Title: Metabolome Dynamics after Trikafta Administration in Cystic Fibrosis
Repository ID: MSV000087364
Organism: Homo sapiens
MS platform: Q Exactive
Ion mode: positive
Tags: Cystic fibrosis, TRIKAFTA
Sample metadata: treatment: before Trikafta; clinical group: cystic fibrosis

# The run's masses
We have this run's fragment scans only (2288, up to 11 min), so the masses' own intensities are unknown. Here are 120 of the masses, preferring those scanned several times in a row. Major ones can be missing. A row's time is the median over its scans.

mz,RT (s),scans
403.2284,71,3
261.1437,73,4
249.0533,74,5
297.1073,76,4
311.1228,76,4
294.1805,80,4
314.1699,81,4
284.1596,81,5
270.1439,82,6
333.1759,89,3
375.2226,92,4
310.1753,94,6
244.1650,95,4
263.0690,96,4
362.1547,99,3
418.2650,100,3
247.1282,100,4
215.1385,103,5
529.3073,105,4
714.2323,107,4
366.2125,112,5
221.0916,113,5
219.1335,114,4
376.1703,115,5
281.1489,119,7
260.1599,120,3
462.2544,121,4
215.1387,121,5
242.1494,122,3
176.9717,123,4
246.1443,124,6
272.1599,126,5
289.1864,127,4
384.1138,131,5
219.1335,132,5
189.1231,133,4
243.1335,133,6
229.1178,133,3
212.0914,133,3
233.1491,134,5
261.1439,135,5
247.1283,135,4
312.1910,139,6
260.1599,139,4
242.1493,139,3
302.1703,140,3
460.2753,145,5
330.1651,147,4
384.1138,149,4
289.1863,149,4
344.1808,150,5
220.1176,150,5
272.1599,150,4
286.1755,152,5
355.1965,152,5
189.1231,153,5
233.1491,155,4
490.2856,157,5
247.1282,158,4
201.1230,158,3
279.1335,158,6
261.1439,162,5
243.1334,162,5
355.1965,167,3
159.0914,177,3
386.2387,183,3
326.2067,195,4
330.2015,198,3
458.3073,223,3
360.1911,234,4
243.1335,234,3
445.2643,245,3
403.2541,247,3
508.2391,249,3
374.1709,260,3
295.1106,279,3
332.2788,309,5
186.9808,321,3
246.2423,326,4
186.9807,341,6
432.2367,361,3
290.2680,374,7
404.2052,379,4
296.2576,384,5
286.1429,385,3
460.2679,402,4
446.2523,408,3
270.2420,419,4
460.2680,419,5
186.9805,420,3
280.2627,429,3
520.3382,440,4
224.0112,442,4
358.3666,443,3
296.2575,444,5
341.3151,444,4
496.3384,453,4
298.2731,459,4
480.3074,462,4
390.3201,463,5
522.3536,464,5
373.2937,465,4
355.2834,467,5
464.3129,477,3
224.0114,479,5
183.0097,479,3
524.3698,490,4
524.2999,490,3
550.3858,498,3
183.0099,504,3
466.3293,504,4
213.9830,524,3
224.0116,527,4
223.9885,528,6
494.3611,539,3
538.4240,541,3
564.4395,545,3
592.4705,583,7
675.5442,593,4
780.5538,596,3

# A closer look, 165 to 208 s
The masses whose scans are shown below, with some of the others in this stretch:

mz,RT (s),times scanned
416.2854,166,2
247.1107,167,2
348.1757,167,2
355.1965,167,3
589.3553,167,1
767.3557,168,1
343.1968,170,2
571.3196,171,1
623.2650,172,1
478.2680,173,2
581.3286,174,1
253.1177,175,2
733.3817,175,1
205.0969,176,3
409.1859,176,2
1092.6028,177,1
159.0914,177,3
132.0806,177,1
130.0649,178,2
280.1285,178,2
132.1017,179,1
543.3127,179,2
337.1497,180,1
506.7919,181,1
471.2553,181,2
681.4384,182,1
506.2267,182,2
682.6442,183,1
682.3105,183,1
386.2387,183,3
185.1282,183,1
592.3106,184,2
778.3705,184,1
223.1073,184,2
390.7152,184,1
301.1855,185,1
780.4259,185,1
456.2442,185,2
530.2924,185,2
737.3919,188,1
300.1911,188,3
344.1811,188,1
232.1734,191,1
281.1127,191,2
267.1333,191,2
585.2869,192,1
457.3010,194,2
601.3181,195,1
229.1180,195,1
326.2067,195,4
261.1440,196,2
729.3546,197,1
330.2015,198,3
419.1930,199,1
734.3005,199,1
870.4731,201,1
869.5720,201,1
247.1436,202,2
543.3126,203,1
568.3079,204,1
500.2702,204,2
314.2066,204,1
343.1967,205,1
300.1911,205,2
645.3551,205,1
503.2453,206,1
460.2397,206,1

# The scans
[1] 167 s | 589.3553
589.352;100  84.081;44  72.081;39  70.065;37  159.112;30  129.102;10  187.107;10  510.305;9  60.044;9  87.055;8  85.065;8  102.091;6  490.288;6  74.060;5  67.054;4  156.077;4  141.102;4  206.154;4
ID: Fragments with one fitting formula: 159.112 C7H15N2O2+, 141.102 C7H13N2O+, 129.102 C6H13N2O+, 102.091 C5H12NO+, 87.055 C3H7N2O+, 85.065 C5H9O+, 84.081 C5H10N+, 74.060 C3H8NO+, 72.081 C4H10N+, 70.065 C4H8N+, 67.054 C5H7+, 60.044 C2H6NO+. Often a marker: 84.081 (lysine or pipecolate immonium), 70.065 (proline immonium); isomers are possible.

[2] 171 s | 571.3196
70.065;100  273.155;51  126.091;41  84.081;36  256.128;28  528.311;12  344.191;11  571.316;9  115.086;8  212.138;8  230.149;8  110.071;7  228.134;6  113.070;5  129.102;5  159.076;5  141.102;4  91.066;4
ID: Ion C24H43N8O8+, likely [M+H]+ of C24H42N8O8; structure open. Likely class: Polypeptides.
Peak assignments: 571.316 = precursor; 528.311 = C23H42N7O7+; 273.155 = C11H21N4O4+; 256.128 = C11H18N3O4+; 230.149 = C10H20N3O3+; 228.134 = C10H18N3O3+; 212.138 = C10H18N3O2+; 159.076 = C6H11N2O3+; 129.102 = C6H13N2O+; 126.091 = C7H12NO+; 115.086 = C5H11N2O+; 113.070 = C5H9N2O+; 110.071 = C5H8N3+; 84.081 = C5H10N+; 70.065 = C4H8N+
Ranked candidates for C24H42N8O8 [M+H]+: 15% CC(=O)NCCCCC(NC(=O)CN)C(=O)NC(C)C(=O)N1CCCC1C(=O)NC(CCCNC(N)=O)C(=O)O (in silico); 85% not listed

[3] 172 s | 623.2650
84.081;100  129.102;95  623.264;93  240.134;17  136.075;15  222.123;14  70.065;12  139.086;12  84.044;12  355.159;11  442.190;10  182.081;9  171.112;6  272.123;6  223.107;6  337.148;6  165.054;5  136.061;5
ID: Ion C27H39N6O11+, likely [M+H]+ of C27H38N6O11; structure open.
Peak assignments: 623.264 = precursor; 442.190 = C18H28N5O8+; 337.148 = C14H25O9+; 272.123 = C11H18N3O5+; 240.134 = C11H18N3O3+; 223.107 = C11H15N2O3+; 222.123 = C11H16N3O2+; 182.081 = C9H12NO3+; 171.112 = C8H15N2O2+; 165.054 = C9H9O3+; 139.086 = C7H11N2O+; 136.075 = C8H10NO+; 136.061 = C5H6N5+; 129.102 = C6H13N2O+; 84.081 = C5H10N+; 84.044 = C4H6NO+; 70.065 = C4H8N+
Ranked candidates for C27H38N6O11 [M+H]+: 20% NCCCCC(NC(=O)C1CCC(=O)N1)C(=O)NC(CC(=O)O)C(=O)NC(CO)C(=O)NC(Cc1ccc(O)cc1)C(=O)O (in silico); 80% not listed

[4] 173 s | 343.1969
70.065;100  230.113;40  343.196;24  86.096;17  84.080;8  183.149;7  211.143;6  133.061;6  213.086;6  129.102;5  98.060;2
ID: Ion C15H27N4O5+, likely [M+H]+ of C15H26N4O5; structure open.
Peak assignments: 343.196 = precursor; 230.113 = C9H16N3O4+; 213.086 = C9H13N2O4+; 211.143 = C11H19N2O2+; 183.149 = C10H19N2O+; 133.061 = C4H9N2O3+; 129.102 = C6H13N2O+; 86.096 = C5H12N+; 84.080 = C5H10N+; 70.065 = C4H8N+
Ranked candidates for C15H26N4O5 [M+H]+: 7% Leu-Pro-Asn, CC(C)CC(N)C(=O)N1CCCC1C(=O)NC(CC(N)=O)C(=O)O; 4% Ile-Pro-Asn, CCC(C)C(N)C(=O)N1CCCC1C(=O)NC(CC(N)=O)C(=O)O; 89% not listed

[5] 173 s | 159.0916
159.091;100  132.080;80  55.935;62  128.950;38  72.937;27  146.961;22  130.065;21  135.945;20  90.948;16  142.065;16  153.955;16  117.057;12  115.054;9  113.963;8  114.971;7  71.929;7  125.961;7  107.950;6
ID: Ion formula probably C10H11N2+.

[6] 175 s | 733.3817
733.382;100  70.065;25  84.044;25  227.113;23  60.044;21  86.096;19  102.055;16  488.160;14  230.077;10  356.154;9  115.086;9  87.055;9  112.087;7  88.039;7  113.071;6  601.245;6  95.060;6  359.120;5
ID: Ion C29H53N10O12+, likely [M+H]+ of C29H52N10O12; structure open. This scan alone may not settle the call.
Peak assignments: 733.382 = precursor; 601.245 = C24H37N6O12+; 115.086 = C5H11N2O+; 113.071 = C5H9N2O+; 112.087 = C5H10N3+; 102.055 = C4H8NO2+; 95.060 = C5H7N2+; 88.039 = C3H6NO2+; 87.055 = C3H7N2O+; 86.096 = C5H12N+; 84.044 = C4H6NO+; 70.065 = C4H8N+; 60.044 = C2H6NO+

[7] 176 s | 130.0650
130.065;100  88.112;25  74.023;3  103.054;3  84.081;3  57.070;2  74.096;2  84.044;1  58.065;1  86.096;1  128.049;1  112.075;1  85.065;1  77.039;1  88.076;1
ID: Ion formula probably C9H8N+. May be an in-source fragment.

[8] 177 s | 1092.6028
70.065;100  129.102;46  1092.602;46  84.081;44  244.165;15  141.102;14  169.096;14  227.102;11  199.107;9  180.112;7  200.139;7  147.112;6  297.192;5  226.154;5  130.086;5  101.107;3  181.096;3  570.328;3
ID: Fragments with one fitting formula: 147.112 C6H15N2O2+, 141.102 C7H13N2O+, 129.102 C6H13N2O+, 84.081 C5H10N+, 70.065 C4H8N+. Often a marker: 84.081 (lysine or pipecolate immonium), 70.065 (proline immonium); isomers are possible.

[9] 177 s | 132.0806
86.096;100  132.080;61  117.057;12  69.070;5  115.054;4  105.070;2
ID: The ion is C9H10N+. May be an in-source fragment. Much of the strong signal is not assigned to this ion.

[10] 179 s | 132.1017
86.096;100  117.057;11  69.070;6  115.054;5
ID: [M+H]+ of C6H13NO2; a weak lead is Isoleucine, CCC(C)C(N)C(=O)O or something close to it. Likely class: Carboxylic acids and derivatives.
Peak assignments: 86.096 = C5H12N+; 69.070 = C5H9+
Ranked candidates for C6H13NO2 [M+H]+: 26% Isoleucine, CCC(C)C(N)C(=O)O; 9% Leucine, CC(C)CC(N)C(=O)O; 3% Norleucine, CCCCC(N)C(=O)O; 62% not listed

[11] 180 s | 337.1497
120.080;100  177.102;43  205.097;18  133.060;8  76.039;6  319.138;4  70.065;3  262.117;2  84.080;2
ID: [M+H]+ of C15H20N4O5; a weak lead is NCC(=O)NC(Cc1ccccc1)C(=O)NCC(=O)NCC(=O)O or something close to it. Likely class: Polypeptides.
Peak assignments: 319.138 = C15H19N4O4+; 205.097 = C11H13N2O2+; 177.102 = C10H13N2O+; 133.060 = C4H9N2O3+; 120.080 = C8H10N+; 76.039 = C2H6NO2+

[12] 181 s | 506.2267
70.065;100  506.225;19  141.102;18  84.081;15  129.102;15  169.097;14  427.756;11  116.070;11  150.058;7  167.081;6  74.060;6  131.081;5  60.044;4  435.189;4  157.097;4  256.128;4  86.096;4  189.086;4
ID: Ion C20H36N5O8S+, likely [M+H]+ of C20H35N5O8S; structure open.
Peak assignments: 506.225 = precursor; 435.189 = C17H31N4O7S+; 169.097 = C8H13N2O2+; 167.081 = C8H11N2O2+; 157.097 = C7H13N2O2+; 150.058 = C5H12NO2S+; 141.102 = C7H13N2O+; 131.081 = C5H11N2O2+; 129.102 = C6H13N2O+; 116.070 = C5H10NO2+; 84.081 = C5H10N+; 74.060 = C3H8NO+; 70.065 = C4H8N+; 60.044 = C2H6NO+
Ranked candidates for C20H35N5O8S [M+H]+: 19% CSCCC(NC(=O)C(NC(=O)C(CO)NC(=O)C1CCCN1C(=O)C(C)N)C(C)O)C(=O)O (in silico); 81% not listed

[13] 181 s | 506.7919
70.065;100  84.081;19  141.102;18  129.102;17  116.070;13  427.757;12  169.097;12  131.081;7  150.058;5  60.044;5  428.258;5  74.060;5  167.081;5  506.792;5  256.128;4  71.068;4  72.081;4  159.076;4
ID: Fragments with one fitting formula: 169.097 C8H13N2O2+, 141.102 C7H13N2O+, 131.081 C5H11N2O2+, 129.102 C6H13N2O+, 116.070 C5H10NO2+, 84.081 C5H10N+, 70.065 C4H8N+, 60.044 C2H6NO+. Often a marker: 84.081 (lysine or pipecolate immonium), 70.065 (proline immonium); isomers are possible.

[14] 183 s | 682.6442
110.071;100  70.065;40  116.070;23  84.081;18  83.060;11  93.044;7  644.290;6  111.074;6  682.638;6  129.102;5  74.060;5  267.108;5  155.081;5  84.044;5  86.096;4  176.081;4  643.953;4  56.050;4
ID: Candidate ion formulas, none certain: C41H84N3O4+, score 0.24. Fragments with one fitting formula: 116.070 C5H10NO2+, 110.071 C5H8N3+, 93.044 C5H5N2+, 84.081 C5H10N+, 83.060 C4H7N2+, 70.065 C4H8N+. Often a marker: 110.071 (histidine immonium), 84.081 (lysine or pipecolate immonium), 70.065 (proline immonium); isomers are possible.

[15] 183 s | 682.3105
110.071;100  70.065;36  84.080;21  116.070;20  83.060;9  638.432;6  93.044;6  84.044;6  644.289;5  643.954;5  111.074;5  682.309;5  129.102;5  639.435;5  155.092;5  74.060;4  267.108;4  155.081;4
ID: Fragments with one fitting formula: 116.070 C5H10NO2+, 110.071 C5H8N3+, 93.044 C5H5N2+, 84.080 C5H10N+, 84.044 C4H6NO+, 83.060 C4H7N2+, 70.065 C4H8N+. Often a marker: 110.071 (histidine immonium), 84.080 (lysine or pipecolate immonium), 70.065 (proline immonium); isomers are possible.

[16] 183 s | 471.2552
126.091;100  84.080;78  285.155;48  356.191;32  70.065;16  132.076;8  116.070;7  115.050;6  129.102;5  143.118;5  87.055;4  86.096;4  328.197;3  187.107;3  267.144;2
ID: Ion C20H35N6O7+, likely [M+H]+ of C20H34N6O7; structure open. Likely class: Polypeptides.
Peak assignments: 356.191 = C15H26N5O5+; 285.155 = C12H21N4O4+; 143.118 = C7H15N2O+; 132.076 = C4H10N3O2+; 129.102 = C6H13N2O+; 126.091 = C7H12NO+; 116.070 = C5H10NO2+; 115.050 = C4H7N2O2+; 87.055 = C3H7N2O+; 84.080 = C5H10N+; 70.065 = C4H8N+

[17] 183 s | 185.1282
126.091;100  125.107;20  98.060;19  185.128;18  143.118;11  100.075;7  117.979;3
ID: Likely N-[3-(2-oxopyrrolidin-1-yl)propyl]acetamide, CC(=O)NCCCN1CCCC1=O (C9H16N2O2, [M+H]+). Likely class: Pyrrolidines.
Peak assignments: 185.128 = precursor; 143.118 = C7H15N2O+; 126.091 = C7H12NO+ (piece *CCCN1CCCC1=O); 125.107 = C7H13N2+; 100.075 = C5H10NO+; 98.060 = C5H8NO+
Ranked candidates for C9H16N2O2 [M+H]+: 77% N-[3-(2-oxopyrrolidin-1-yl)propyl]acetamide, CC(=O)NCCCN1CCCC1=O; 23% not listed

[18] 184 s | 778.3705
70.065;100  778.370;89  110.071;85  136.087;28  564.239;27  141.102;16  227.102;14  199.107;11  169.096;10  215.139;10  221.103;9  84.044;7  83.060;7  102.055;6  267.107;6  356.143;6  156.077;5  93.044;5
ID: Ion C34H52N9O12+, likely [M+H]+ of C34H51N9O12; structure open.
Peak assignments: 778.370 = precursor; 564.239 = C24H34N7O9+; 227.102 = C10H15N2O4+; 221.103 = C10H13N4O2+; 215.139 = C10H19N2O3+; 199.107 = C9H15N2O3+; 169.096 = C8H13N2O2+; 156.077 = C6H10N3O2+; 141.102 = C7H13N2O+; 136.087 = C7H10N3+; 110.071 = C5H8N3+; 102.055 = C4H8NO2+; 93.044 = C5H5N2+; 84.044 = C4H6NO+; 83.060 = C4H7N2+; 70.065 = C4H8N+

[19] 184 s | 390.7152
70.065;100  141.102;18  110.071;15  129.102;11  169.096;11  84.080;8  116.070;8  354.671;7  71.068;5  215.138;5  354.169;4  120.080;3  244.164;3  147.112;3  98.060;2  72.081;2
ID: Fragments with one fitting formula: 141.102 C7H13N2O+, 129.102 C6H13N2O+, 116.070 C5H10NO2+, 110.071 C5H8N3+, 84.080 C5H10N+, 70.065 C4H8N+. Often a marker: 110.071 (histidine immonium), 70.065 (proline immonium); isomers are possible.

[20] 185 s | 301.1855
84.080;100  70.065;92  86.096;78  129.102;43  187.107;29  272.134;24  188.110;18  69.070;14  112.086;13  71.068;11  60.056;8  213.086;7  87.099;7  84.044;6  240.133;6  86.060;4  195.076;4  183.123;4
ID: Fragments with one fitting formula: 129.102 C6H13N2O+, 112.086 C5H10N3+, 86.096 C5H12N+, 84.080 C5H10N+, 84.044 C4H6NO+, 70.065 C4H8N+, 69.070 C5H9+. Often a marker: 86.096 (leucine or isoleucine immonium), 84.080 (lysine or pipecolate immonium), 70.065 (proline immonium); isomers are possible.

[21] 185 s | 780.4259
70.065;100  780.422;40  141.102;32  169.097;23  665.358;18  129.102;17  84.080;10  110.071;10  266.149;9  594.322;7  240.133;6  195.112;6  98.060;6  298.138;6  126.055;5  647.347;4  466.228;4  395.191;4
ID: Fragments with one fitting formula: 169.097 C8H13N2O2+, 141.102 C7H13N2O+, 129.102 C6H13N2O+, 126.055 C6H8NO2+, 110.071 C5H8N3+, 98.060 C5H8NO+, 84.080 C5H10N+, 70.065 C4H8N+. Often a marker: 70.065 (proline immonium); isomers are possible.

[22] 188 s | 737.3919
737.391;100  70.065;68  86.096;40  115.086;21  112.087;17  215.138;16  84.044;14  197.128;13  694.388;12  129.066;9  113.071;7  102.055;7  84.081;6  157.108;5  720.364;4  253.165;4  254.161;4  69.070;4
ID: Candidate ion formulas, none certain: C31H57N6O14+, score 0.18; C36H57N4O12+, score 0.08. Mass differences fit HNCO to 694.388. Fragments with one fitting formula: 157.108 C6H13N4O+, 129.066 C5H9N2O2+, 115.086 C5H11N2O+, 113.071 C5H9N2O+, 112.087 C5H10N3+, 102.055 C4H8NO2+, 86.096 C5H12N+, 84.081 C5H10N+, 84.044 C4H6NO+, 70.065 C4H8N+, 69.070 C5H9+. Often a marker: 86.096 (leucine or isoleucine immonium), 84.044 (glutamate or glutamine fragment), 70.065 (proline immonium); isomers are possible.

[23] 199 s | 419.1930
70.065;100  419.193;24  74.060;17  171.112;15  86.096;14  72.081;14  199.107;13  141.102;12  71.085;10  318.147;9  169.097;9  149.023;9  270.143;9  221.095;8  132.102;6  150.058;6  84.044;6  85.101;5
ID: Fragments with one fitting formula: 171.112 C8H15N2O2+, 169.097 C8H13N2O2+, 141.102 C7H13N2O+, 132.102 C6H14NO2+, 86.096 C5H12N+, 85.101 C6H13+, 84.044 C4H6NO+, 74.060 C3H8NO+, 72.081 C4H10N+, 71.085 C5H11+, 70.065 C4H8N+. Often a marker: 70.065 (proline immonium); isomers are possible.

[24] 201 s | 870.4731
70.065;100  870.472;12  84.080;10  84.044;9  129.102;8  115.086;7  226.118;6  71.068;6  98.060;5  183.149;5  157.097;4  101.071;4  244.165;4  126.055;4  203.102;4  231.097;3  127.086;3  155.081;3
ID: Ion formula probably C38H65N10O13+. The selected precursor is its M+1 isotope peak.

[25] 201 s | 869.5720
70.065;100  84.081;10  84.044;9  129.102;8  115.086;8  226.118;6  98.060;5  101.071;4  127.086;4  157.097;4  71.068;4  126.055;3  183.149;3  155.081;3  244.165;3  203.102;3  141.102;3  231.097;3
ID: Fragments with one fitting formula: 129.102 C6H13N2O+, 115.086 C5H11N2O+, 98.060 C5H8NO+, 84.081 C5H10N+, 84.044 C4H6NO+, 70.065 C4H8N+. Often a marker: 70.065 (proline immonium); isomers are possible.

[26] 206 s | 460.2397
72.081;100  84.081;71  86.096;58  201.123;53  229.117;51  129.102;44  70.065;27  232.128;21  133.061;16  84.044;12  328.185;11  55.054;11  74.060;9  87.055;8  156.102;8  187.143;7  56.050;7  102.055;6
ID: Ion C19H34N5O8+, likely [M+H]+ of C19H33N5O8; structure open.
Peak assignments: 328.185 = C15H26N3O5+; 232.128 = C9H18N3O4+; 229.117 = C10H17N2O4+; 201.123 = C9H17N2O3+; 187.143 = C9H19N2O2+; 156.102 = C8H14NO2+; 133.061 = C4H9N2O3+; 129.102 = C6H13N2O+; 102.055 = C4H8NO2+; 87.055 = C3H7N2O+; 86.096 = C5H12N+; 84.081 = C5H10N+; 84.044 = C4H6NO+; 74.060 = C3H8NO+; 72.081 = C4H10N+; 70.065 = C4H8N+; 56.050 = C3H6N+; 55.054 = C4H7+

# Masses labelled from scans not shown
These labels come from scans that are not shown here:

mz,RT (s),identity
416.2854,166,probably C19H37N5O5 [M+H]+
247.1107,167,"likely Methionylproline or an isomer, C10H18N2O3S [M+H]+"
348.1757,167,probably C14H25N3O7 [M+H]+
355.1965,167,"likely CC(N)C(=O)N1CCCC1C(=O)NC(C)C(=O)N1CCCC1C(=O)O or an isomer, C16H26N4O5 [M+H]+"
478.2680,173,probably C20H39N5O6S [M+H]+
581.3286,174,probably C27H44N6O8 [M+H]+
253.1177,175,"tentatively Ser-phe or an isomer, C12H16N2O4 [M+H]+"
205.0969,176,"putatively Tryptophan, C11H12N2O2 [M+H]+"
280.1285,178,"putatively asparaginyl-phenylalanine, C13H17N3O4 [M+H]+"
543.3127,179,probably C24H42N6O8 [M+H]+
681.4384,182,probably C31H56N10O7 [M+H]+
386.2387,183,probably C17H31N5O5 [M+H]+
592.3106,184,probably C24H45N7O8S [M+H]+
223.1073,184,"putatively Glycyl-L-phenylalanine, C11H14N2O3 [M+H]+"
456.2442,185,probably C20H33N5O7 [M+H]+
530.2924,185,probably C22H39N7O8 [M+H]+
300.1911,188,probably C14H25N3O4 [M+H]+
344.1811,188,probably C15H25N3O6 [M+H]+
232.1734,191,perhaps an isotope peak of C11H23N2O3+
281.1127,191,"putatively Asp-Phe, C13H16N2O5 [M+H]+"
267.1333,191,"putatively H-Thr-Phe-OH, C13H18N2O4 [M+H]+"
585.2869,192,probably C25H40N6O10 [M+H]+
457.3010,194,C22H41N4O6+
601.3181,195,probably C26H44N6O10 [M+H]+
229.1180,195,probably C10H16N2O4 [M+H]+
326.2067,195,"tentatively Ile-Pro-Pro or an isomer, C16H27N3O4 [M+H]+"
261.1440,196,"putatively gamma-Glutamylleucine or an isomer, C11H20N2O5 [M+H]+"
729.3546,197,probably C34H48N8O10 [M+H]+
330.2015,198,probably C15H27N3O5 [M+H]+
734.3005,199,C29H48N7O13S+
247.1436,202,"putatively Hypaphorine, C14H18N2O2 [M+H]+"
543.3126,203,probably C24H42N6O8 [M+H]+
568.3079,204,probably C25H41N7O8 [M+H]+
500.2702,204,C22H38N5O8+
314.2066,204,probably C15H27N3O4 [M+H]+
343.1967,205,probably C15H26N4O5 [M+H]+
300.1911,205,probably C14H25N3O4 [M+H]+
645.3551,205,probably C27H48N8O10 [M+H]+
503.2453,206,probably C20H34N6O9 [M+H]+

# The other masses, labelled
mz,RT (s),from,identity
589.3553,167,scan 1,not assigned
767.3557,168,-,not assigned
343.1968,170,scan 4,probably C15H26N4O5 [M+H]+
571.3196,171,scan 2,probably C24H42N8O8 [M+H]+
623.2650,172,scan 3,probably C27H38N6O11 [M+H]+
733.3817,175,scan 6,probably C29H52N10O12 [M+H]+
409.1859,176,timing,probably [2M+H]+ of the molecule that gives 205.0969 (putatively Tryptophan)
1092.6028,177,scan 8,not assigned
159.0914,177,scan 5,tentatively C10H11N2+
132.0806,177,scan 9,probably C9H10N+ (the spectrum may be mixed)
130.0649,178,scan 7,tentatively C9H8N+
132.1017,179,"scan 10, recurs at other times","tentatively Isoleucine or an isomer, C6H13NO2 [M+H]+ (perhaps background, or a peak's tail)"
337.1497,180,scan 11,"tentatively NCC(=O)NC(Cc1ccccc1)C(=O)NCC(=O)NCC(=O)O or an isomer, C15H20N4O5 [M+H]+"
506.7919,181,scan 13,not assigned
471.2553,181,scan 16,probably C20H34N6O7 [M+H]+
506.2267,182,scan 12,probably C20H35N5O8S [M+H]+
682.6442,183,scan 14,not assigned
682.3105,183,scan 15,not assigned
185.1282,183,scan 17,"likely N-[3-(2-oxopyrrolidin-1-yl)propyl]acetamide, C9H16N2O2 [M+H]+"
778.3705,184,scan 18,probably C34H51N9O12 [M+H]+
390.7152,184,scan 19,not assigned
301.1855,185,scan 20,not assigned
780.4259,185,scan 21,not assigned
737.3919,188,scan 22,not assigned
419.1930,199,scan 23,not assigned
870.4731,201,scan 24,perhaps an isotope peak of C38H65N10O13+
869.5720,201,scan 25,not assigned
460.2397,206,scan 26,probably C19H33N5O8 [M+H]+

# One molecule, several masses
- At 176 s, 2 masses probably come from one molecule, putatively Tryptophan (C11H12N2O2): 205.0969 [M+H]+ and 409.1859 [2M+H]+.